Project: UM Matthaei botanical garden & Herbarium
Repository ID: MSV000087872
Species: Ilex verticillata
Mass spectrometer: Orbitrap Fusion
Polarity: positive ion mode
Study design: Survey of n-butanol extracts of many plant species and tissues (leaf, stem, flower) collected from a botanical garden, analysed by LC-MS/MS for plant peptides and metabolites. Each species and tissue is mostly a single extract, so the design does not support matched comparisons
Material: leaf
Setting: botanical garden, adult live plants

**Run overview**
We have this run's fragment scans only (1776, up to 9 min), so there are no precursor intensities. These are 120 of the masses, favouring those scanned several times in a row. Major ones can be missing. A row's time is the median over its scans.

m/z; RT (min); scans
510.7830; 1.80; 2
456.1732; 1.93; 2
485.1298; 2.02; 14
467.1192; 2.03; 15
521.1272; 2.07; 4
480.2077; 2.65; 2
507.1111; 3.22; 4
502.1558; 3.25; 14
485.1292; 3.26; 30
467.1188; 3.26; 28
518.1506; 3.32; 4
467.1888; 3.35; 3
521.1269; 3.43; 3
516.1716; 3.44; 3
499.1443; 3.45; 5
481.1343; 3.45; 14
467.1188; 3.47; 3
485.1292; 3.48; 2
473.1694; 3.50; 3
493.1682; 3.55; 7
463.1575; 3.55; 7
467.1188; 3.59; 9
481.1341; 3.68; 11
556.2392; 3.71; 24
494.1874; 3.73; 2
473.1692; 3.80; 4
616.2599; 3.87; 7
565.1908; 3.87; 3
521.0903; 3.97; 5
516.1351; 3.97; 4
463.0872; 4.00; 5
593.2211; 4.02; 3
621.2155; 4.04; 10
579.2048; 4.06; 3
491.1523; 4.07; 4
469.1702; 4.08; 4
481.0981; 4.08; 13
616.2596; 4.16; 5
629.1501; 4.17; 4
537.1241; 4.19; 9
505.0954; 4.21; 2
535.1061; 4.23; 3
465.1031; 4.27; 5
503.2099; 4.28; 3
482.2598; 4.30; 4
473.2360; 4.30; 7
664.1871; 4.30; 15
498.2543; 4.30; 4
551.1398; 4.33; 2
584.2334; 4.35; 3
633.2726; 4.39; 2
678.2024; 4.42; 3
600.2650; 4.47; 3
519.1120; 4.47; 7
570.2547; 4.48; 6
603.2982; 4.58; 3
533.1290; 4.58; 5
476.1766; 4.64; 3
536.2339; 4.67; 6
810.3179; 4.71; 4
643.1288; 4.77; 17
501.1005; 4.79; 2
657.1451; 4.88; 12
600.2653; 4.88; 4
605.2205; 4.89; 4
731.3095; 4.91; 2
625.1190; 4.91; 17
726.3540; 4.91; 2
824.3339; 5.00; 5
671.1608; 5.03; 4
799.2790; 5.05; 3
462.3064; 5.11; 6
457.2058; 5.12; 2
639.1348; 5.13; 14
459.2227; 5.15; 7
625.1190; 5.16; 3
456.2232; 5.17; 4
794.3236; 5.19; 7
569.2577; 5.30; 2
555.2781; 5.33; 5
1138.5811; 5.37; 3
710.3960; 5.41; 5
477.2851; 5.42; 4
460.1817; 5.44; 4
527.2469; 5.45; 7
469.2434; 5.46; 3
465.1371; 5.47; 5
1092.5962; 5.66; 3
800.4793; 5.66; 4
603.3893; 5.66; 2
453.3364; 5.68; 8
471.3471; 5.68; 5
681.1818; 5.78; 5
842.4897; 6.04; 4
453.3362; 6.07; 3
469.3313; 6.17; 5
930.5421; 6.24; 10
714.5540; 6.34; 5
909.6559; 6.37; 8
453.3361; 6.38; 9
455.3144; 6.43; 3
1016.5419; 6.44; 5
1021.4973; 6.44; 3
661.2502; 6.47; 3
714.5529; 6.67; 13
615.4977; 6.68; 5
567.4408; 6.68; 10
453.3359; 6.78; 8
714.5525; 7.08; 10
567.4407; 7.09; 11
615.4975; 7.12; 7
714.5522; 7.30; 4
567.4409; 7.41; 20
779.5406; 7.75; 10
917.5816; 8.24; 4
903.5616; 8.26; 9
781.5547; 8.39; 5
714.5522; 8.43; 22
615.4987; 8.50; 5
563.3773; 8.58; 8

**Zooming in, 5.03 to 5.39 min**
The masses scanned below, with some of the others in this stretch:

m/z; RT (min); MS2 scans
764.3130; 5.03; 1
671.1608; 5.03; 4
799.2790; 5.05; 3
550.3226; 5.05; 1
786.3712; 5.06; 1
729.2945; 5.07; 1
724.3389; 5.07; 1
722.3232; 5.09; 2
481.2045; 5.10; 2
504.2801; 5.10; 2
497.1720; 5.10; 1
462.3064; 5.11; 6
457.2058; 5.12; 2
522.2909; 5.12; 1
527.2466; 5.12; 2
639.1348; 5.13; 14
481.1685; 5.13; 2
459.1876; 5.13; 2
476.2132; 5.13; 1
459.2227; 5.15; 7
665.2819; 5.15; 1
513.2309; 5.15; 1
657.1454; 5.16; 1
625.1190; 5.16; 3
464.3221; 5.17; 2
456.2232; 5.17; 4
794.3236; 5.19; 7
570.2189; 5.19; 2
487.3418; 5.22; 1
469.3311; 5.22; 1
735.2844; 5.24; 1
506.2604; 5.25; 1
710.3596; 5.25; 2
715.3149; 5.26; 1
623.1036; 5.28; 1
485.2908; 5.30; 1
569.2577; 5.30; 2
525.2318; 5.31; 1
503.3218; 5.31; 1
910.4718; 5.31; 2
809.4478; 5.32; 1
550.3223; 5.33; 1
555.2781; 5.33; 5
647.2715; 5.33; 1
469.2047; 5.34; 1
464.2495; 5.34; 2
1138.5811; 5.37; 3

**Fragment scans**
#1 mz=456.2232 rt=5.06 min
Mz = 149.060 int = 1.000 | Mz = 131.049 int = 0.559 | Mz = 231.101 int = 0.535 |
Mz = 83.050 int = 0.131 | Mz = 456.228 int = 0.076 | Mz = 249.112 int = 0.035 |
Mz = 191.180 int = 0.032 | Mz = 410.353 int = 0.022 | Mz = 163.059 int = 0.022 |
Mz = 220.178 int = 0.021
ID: Best ion formula, uncertain: C22H34NO9+. Another ion of the same compound would help confirm this. Confidence 0.51.

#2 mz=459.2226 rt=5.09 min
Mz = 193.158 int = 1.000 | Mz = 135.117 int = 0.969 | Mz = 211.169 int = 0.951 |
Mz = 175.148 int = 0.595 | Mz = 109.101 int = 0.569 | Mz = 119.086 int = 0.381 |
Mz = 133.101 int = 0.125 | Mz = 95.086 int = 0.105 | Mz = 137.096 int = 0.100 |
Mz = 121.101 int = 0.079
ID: Mass differences fit C12H20O10 to 135.117. Tentatively CC1=CC(=O)CC(C)(C)C1CCC(C)OC1OC(COC(=O)CC(=O)O)C(O)C(O)C1O or a related isomer (C22H34O10, [M+H]+). Confidence 0.70.

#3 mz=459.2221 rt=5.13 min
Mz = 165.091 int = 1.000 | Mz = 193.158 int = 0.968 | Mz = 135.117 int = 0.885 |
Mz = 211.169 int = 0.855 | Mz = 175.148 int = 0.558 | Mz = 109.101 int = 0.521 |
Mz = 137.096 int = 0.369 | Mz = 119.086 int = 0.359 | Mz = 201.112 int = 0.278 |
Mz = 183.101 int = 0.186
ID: Mass differences fit C12H20O10 to 135.117. Tentatively CC1=CC(=O)CC(C)(C)C1CCC(C)OC1OC(COC(=O)CC(=O)O)C(O)C(O)C1O or a related isomer (C22H34O10, [M+H]+). Confidence 0.67.

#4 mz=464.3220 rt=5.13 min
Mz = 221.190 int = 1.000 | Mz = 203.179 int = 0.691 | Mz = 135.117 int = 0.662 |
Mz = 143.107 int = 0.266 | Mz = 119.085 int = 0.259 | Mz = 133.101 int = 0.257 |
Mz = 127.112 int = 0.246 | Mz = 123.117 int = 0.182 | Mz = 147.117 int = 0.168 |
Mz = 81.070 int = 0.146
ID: Ion C23H46NO8+, likely [M+NH4]+ of C23H42O8; structure open. Confidence 0.97.

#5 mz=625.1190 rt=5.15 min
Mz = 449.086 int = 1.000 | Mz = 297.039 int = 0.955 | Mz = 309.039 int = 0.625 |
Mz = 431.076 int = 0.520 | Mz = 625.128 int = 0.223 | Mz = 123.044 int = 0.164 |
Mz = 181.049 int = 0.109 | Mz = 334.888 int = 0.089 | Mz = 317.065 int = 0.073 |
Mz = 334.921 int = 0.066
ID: Mass differences fit C6H8O6 to 449.086. Ion C30H25O15+, likely [M+H]+ of C30H24O15; structure open. Confidence 0.80. Likely class: Flavonoids.

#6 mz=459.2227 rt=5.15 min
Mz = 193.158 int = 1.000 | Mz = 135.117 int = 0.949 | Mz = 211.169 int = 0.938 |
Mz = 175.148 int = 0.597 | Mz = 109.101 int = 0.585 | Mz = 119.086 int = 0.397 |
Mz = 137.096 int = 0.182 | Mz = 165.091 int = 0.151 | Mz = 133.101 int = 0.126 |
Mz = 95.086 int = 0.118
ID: Mass differences fit C12H20O10 to 135.117. Tentatively CC1=CC(=O)CC(C)(C)C1CCC(C)OC1OC(COC(=O)CC(=O)O)C(O)C(O)C1O or a related isomer (C22H34O10, [M+H]+). Confidence 0.70. Likely class: Fatty Acyls.

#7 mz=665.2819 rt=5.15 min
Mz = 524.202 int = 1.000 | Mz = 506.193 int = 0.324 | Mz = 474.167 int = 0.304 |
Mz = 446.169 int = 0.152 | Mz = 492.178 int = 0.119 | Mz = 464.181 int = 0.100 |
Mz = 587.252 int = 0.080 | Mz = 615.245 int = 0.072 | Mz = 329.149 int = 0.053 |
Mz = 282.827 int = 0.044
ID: Best ion formula, uncertain: C31H46NaO14+. A better scan would help confirm this.

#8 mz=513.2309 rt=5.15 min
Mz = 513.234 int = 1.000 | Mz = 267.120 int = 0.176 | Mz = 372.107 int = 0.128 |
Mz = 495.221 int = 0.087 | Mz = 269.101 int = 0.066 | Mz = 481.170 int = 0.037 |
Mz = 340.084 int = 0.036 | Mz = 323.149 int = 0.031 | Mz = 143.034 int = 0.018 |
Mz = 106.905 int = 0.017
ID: Mass differences fit H2O to 495.221. Ranked ion formulas (unconfirmed): C24H34N4NaO7+, score 0.12.

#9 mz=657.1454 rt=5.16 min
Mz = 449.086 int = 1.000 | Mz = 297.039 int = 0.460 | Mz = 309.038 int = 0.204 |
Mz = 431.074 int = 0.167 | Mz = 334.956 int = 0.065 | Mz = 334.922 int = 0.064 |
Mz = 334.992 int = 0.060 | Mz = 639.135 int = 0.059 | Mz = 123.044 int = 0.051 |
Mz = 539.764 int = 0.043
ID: Best ion formula, uncertain: C31H29O16+. Confidence 0.65.

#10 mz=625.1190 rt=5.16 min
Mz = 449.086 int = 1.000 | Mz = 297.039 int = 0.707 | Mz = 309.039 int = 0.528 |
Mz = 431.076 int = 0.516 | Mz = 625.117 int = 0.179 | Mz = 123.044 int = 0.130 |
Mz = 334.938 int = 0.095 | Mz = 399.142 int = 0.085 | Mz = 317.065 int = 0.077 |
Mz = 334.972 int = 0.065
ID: Mass differences fit C6H8O6 to 449.086. Ion C30H25O15+, likely [M+H]+ of C30H24O15; structure open. Confidence 0.80.

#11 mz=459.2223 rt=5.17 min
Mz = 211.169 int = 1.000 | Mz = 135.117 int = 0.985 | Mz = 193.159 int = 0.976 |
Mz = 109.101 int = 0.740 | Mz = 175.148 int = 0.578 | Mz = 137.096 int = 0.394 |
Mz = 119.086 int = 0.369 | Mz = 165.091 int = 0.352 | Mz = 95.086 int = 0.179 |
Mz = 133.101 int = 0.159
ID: Mass differences fit C12H20O10 to 135.117. Tentatively CC1=CC(=O)CC(C)(C)C1CCC(C)OC1OC(COC(=O)CC(=O)O)C(O)C(O)C1O or a related isomer (C22H34O10, [M+H]+). Confidence 0.68.

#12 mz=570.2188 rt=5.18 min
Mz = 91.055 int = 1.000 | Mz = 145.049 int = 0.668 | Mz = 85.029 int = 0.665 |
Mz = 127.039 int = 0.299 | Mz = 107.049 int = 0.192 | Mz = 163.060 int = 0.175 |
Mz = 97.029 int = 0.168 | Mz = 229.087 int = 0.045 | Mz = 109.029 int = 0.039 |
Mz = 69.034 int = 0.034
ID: Tentatively O=C(OCc1ccccc1)c1ccccc1OC1OC(COC2OC(CO)C(O)C(O)C2O)C(O)C(O)C1O or a related isomer (C26H32O13, [M+NH4]+). Confidence 0.52.
Candidates for C26H32O13 [M+NH4]+, with the chance of each: 18% O=C(OCc1ccccc1)c1ccccc1OC1OC(COC2OC(CO)C(O)C(O)C2O)C(O)C(O)C1O; 82% other

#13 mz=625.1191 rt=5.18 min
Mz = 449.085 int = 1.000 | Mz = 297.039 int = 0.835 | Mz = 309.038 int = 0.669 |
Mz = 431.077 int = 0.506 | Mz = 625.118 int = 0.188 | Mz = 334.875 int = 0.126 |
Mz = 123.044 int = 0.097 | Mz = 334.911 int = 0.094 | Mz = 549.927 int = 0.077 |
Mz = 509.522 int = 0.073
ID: Mass differences fit C6H8O6 to 449.085. Ion C30H25O15+, likely [M+H]+ of C30H24O15; structure open. Confidence 0.79. Likely class: Flavonoids.

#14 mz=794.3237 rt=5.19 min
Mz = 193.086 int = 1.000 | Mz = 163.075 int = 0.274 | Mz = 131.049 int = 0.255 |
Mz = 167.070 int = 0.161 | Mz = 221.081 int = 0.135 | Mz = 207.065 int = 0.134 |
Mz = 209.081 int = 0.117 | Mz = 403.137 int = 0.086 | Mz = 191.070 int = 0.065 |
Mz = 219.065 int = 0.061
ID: Tentatively COc1cc(C(O)C(CO)Oc2c(OC)cc(C3OC(c4cc(OC)c(O)c(OC)c4)C4COCC34)cc2OC)ccc1OC1OC(CO)C(O)C(O)C1O or a related isomer (C38H48O17, [M+NH4]+). A better scan would help confirm this. Confidence 0.51.

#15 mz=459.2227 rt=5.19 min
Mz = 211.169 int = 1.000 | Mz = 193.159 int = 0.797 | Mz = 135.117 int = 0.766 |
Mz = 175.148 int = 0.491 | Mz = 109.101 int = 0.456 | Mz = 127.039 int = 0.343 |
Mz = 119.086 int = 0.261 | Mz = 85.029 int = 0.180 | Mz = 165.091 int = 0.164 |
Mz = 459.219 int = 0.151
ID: Mass differences fit C12H20O10 to 135.117. Tentatively CC1=CC(=O)CC(C)(C)C1CCC(C)OC1OC(COC(=O)CC(=O)O)C(O)C(O)C1O or a related isomer (C22H34O10, [M+H]+). Confidence 0.69. Likely class: Fatty Acyls.

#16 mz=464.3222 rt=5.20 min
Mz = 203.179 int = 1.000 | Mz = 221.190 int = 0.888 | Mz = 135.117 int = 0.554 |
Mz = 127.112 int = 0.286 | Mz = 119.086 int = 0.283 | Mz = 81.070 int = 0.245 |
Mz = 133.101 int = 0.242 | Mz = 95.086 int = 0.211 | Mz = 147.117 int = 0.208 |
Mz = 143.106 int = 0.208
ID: Ion C23H46NO8+, likely [M+NH4]+ of C23H42O8; structure open. Confidence 0.97.

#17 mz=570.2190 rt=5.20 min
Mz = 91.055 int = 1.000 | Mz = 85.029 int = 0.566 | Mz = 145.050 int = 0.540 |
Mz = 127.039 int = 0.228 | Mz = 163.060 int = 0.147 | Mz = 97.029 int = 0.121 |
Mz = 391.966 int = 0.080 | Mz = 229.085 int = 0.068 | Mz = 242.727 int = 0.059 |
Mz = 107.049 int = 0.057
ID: Tentatively O=C(OCc1ccccc1)c1ccccc1OC1OC(COC2OC(CO)C(O)C(O)C2O)C(O)C(O)C1O or a related isomer (C26H32O13, [M+NH4]+). Confidence 0.52.
Candidates for C26H32O13 [M+NH4]+, with the chance of each: 18% O=C(OCc1ccccc1)c1ccccc1OC1OC(COC2OC(CO)C(O)C(O)C2O)C(O)C(O)C1O; 82% other

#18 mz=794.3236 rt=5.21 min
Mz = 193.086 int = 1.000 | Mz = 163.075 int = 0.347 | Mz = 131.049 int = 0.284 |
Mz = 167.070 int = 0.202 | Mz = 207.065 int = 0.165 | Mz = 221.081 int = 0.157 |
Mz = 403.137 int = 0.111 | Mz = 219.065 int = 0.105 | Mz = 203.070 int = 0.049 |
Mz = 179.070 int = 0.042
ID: Ion C38H52NO17+, likely [M+NH4]+ of C38H48O17; structure open. A better scan would help confirm this. Confidence 0.75.

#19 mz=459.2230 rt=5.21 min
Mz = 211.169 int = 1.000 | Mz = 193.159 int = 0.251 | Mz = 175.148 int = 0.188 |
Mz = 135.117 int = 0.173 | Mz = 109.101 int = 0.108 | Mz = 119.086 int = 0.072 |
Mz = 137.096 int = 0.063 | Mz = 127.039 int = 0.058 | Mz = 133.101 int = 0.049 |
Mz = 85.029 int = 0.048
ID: Mass differences fit C12H20O10 to 135.117. Tentatively CC1=CC(=O)CC(C)(C)C1CCC(C)OC1OC(COC(=O)CC(=O)O)C(O)C(O)C1O or a related isomer (C22H34O10, [M+H]+). Confidence 0.69.

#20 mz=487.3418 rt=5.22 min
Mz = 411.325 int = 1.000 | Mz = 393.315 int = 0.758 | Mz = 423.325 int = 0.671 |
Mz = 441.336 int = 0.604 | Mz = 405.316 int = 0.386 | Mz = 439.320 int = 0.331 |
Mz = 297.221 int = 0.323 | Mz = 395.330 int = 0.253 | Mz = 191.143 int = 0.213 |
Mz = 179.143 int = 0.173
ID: The ion is C30H47O5+. Confidence 1.00.

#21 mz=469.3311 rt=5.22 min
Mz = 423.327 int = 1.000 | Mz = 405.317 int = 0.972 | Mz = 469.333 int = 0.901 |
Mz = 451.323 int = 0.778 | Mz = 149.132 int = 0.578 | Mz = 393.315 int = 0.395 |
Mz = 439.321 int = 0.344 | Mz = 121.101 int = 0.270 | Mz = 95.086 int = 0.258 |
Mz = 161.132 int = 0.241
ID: The ion is C30H45O4+. Confidence 1.00.

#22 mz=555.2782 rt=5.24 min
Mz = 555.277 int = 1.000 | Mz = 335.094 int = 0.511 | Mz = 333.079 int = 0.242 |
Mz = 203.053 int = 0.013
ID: Ion C26H44NaO11+, likely [M+Na]+ of C26H44O11; structure open. Confidence 0.87.

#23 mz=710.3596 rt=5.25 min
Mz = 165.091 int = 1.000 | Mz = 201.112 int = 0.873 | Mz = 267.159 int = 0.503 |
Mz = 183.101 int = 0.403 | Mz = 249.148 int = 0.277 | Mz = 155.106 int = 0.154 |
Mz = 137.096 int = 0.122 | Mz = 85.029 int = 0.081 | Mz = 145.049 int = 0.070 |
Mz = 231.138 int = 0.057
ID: Best ion formula, uncertain: C32H56NO16+. Another ion of the same compound would help confirm this. Confidence 0.52.

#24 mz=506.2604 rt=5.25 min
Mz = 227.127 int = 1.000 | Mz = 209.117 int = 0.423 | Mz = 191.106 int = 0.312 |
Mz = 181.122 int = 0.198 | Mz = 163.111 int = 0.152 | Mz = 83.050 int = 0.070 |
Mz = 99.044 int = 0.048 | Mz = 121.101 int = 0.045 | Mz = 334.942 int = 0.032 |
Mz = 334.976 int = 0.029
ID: Best ion formula, uncertain: C23H40NO11+. A better scan would help confirm this. Confidence 0.75.

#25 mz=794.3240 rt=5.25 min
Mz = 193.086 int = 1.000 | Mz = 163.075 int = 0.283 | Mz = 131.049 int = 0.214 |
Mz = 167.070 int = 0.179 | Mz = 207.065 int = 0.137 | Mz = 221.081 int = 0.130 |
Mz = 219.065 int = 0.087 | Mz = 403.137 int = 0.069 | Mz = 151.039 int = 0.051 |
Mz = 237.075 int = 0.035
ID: Ion C38H52NO17+, likely [M+NH4]+ of C38H48O17; structure open. A better scan would help confirm this. Confidence 0.87.

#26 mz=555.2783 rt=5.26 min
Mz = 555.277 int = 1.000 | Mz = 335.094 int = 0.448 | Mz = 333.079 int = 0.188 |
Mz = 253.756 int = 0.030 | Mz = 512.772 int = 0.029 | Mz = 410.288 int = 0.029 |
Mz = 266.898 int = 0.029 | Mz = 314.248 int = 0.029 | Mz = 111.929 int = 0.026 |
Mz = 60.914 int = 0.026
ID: Best ion formula, uncertain: C26H44NaO11+. Confidence 0.70.

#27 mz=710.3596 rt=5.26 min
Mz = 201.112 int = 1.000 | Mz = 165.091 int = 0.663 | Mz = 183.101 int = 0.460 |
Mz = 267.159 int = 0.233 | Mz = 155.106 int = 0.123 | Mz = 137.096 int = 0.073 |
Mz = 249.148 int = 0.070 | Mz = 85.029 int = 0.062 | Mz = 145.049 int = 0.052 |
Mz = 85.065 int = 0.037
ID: By mass alone: 85.029 C4H5O2+. Ranked ion formulas (unconfirmed): C32H56NO16+, score 0.85. Top candidate: [M+NH4]+ of C32H52O16.

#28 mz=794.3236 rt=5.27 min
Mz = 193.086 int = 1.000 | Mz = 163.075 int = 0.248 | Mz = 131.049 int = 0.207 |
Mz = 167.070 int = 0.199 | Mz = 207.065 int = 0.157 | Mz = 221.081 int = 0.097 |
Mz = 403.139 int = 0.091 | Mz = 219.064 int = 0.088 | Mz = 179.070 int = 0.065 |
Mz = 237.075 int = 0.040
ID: Ion C38H52NO17+, likely [M+NH4]+ of C38H48O17; structure open. A better scan would help confirm this. Confidence 0.85.

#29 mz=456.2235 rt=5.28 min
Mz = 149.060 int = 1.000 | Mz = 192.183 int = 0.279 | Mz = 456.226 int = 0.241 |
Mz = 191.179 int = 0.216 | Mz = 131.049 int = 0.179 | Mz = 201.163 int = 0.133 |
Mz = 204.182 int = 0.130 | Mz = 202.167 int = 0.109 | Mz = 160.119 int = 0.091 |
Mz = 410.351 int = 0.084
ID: Not annotated.

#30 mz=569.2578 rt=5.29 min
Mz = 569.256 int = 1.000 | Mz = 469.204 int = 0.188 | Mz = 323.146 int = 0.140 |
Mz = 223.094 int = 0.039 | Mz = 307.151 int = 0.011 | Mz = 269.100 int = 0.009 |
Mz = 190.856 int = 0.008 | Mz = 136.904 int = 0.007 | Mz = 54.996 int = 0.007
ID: Ranked ion formulas (unconfirmed): C26H42NaO12+, score 0.50.

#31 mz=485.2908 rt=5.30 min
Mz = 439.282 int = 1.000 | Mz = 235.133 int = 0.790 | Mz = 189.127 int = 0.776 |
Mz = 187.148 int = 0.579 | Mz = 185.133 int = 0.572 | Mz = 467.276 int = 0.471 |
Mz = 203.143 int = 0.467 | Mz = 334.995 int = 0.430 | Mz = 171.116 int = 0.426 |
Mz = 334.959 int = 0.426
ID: Best ion formula, uncertain: C29H41O6+. Confidence 0.86.

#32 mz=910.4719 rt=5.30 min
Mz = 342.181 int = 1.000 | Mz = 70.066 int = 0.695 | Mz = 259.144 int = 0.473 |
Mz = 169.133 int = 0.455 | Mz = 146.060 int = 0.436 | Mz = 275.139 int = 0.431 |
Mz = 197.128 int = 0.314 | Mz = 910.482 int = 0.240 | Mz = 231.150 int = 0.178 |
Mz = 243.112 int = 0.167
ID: By mass alone: 70.066 C4H8N+.

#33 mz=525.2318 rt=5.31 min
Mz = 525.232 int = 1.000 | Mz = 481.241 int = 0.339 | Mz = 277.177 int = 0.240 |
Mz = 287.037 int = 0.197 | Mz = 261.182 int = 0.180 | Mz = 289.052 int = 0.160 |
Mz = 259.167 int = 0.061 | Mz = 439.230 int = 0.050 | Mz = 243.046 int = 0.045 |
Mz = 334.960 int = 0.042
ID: Mass differences fit CO2 to 481.241, C3H2O3 to 439.230. Ion C24H38NaO11+, likely [M+Na]+ of C24H38O11; structure open. Confidence 0.88.

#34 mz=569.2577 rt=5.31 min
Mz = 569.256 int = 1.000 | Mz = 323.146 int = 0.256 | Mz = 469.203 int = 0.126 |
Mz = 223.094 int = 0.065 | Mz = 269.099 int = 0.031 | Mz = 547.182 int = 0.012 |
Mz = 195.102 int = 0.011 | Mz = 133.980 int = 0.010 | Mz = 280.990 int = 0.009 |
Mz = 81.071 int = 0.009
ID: Ranked ion formulas (unconfirmed): C26H42NaO12+, score 0.22.

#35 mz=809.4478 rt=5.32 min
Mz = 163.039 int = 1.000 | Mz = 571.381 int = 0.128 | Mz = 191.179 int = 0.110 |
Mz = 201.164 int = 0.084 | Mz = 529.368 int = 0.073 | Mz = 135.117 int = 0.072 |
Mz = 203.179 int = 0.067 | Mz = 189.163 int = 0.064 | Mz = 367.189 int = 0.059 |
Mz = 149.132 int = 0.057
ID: Best ion formula, uncertain: C46H65O12+. Confidence 0.67.

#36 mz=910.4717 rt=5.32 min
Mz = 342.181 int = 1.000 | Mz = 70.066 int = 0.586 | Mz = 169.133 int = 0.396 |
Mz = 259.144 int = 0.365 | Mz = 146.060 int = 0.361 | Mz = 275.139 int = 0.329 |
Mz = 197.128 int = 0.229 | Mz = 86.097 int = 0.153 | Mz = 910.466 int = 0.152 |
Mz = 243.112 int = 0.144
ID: By mass alone: 86.097 C5H12N+, 70.066 C4H8N+.

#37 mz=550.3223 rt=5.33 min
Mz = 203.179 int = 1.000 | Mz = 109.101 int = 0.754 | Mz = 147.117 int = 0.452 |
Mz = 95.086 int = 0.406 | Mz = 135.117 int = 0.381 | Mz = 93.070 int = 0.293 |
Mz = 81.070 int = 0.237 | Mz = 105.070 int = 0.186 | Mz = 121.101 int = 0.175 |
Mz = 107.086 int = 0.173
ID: Elutes with scan 22, and the two masses fit one molecule, C26H44O11, as [M+Na]+ there and [M+NH4]+ here. So this ion is probably C26H48NO11+.

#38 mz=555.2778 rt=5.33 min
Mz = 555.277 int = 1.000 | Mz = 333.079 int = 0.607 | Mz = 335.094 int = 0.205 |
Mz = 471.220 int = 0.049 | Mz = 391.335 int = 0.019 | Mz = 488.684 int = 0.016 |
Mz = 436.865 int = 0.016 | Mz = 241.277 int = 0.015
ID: Ion C26H44NaO11+, likely [M+Na]+ of C26H44O11; structure open. Confidence 0.99. Likely class: Prenol lipids.

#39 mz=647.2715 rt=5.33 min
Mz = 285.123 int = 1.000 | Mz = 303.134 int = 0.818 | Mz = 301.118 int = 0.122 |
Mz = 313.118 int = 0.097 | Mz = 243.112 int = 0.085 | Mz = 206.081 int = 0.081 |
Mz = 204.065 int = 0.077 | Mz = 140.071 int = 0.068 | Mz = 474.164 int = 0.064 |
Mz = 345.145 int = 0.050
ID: Best ion formula, uncertain: C33H43O13+. Another ion of the same compound would help confirm this. Much of the strong signal is not assigned to this ion.

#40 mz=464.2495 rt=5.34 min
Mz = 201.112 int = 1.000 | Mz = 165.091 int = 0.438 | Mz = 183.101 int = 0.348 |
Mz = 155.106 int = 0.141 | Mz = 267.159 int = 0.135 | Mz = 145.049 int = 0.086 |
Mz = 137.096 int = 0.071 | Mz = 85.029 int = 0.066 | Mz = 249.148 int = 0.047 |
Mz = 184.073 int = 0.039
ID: Ion C21H38NO10+, likely [M+NH4]+ of C21H34O10; structure open. Confidence 0.99.

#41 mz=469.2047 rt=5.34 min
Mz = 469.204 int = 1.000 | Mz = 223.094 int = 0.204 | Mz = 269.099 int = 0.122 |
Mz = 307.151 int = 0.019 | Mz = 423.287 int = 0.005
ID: Appears at about the same time as scan 40, and together they fit one molecule, C21H34O10, as [M+NH4]+ there and [M+Na]+ here. The ion is then C21H34NaO10+.

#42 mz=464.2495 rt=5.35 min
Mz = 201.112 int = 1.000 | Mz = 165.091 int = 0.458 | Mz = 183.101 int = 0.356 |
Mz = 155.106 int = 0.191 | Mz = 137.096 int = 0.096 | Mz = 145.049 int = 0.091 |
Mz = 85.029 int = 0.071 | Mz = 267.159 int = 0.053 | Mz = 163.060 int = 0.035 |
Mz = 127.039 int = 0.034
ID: Ion C21H38NO10+, likely [M+NH4]+ of C21H34O10; structure open. Confidence 0.99.

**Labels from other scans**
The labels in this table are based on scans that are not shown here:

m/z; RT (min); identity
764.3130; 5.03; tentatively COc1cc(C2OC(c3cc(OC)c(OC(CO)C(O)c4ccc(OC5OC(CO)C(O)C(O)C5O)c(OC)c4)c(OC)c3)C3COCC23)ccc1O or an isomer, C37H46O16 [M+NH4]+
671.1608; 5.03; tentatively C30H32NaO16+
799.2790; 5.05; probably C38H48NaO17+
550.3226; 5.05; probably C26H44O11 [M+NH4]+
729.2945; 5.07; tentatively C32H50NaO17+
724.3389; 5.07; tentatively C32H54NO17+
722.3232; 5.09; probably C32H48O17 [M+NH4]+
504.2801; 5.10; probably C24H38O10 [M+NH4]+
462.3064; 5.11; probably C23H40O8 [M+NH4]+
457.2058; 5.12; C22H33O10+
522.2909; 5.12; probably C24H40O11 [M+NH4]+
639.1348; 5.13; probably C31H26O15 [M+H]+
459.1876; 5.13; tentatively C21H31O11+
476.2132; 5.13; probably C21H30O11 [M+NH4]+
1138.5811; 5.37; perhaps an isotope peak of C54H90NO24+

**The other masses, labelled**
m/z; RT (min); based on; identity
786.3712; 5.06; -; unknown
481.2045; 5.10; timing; probably [M+Na]+ of the molecule that gives 459.2227 (C22H34O10)
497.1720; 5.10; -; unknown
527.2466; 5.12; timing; probably [M+Na]+ of the molecule that gives 522.2909 (C24H40O11)
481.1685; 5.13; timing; probably [M+Na]+ of the molecule that gives 476.2132 (C21H30O11)
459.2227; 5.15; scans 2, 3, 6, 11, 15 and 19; tentatively CC1=CC(=O)CC(C)(C)C1CCC(C)OC1OC(COC(=O)CC(=O)O)C(O)C(O)C1O or an isomer, C22H34O10 [M+H]+
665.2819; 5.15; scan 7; tentatively C31H46NaO14+
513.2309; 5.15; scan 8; unknown
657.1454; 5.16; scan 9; tentatively C31H29O16+
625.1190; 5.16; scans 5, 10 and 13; probably C30H24O15 [M+H]+
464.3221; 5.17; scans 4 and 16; probably C23H42O8 [M+NH4]+
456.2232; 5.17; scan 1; tentatively C22H34NO9+
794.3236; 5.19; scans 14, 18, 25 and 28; tentatively COc1cc(C(O)C(CO)Oc2c(OC)cc(C3OC(c4cc(OC)c(O)c(OC)c4)C4COCC34)cc2OC)ccc1OC1OC(CO)C(O)C(O)C1O or an isomer, C38H48O17 [M+NH4]+
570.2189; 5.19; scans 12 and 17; tentatively O=C(OCc1ccccc1)c1ccccc1OC1OC(COC2OC(CO)C(O)C(O)C2O)C(O)C(O)C1O or an isomer, C26H32O13 [M+NH4]+
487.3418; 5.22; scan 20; C30H47O5+
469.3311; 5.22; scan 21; C30H45O4+
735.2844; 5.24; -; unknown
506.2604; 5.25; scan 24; tentatively C23H40NO11+
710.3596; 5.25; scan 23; tentatively C32H56NO16+
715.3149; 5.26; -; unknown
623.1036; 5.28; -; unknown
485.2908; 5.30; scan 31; tentatively C29H41O6+
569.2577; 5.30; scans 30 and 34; unknown
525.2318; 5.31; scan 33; probably C24H38O11 [M+Na]+
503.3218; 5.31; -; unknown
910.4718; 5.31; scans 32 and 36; unknown
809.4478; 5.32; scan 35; tentatively C46H65O12+
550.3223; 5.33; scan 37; probably C26H44O11 [M+NH4]+
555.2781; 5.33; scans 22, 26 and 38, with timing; probably [M+Na]+ of the molecule that gives 550.3223 (C26H44O11)
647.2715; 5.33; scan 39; tentatively C33H43O13+ (the spectrum may be mixed)
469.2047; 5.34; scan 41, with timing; probably [M+Na]+ of the molecule that gives 464.2495 (C21H34O10)
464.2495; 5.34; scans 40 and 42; probably C21H34O10 [M+NH4]+

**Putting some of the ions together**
- At 5.12 min, 2 masses probably come from one molecule, C24H40O11: 522.2909 [M+NH4]+ and 527.2466 [M+Na]+.
- At 5.13 min, 2 masses probably come from one molecule, C21H30O11: 476.2132 [M+NH4]+ and 481.1685 [M+Na]+.
- At 5.15 min, 2 masses probably come from one molecule, tentatively CC1=CC(=O)CC(C)(C)C1CCC(C)OC1OC(COC(=O)CC(=O)O)C(O)C(O)C1O or an isomer (C22H34O10): 459.2227 [M+H]+ and 481.2045 [M+Na]+.
- At 5.33 min, 2 masses probably come from one molecule, C26H44O11: 550.3223 [M+NH4]+ and 555.2781 [M+Na]+.
- At 5.34 min, 2 masses probably come from one molecule, C21H34O10: 464.2495 [M+NH4]+ and 469.2047 [M+Na]+.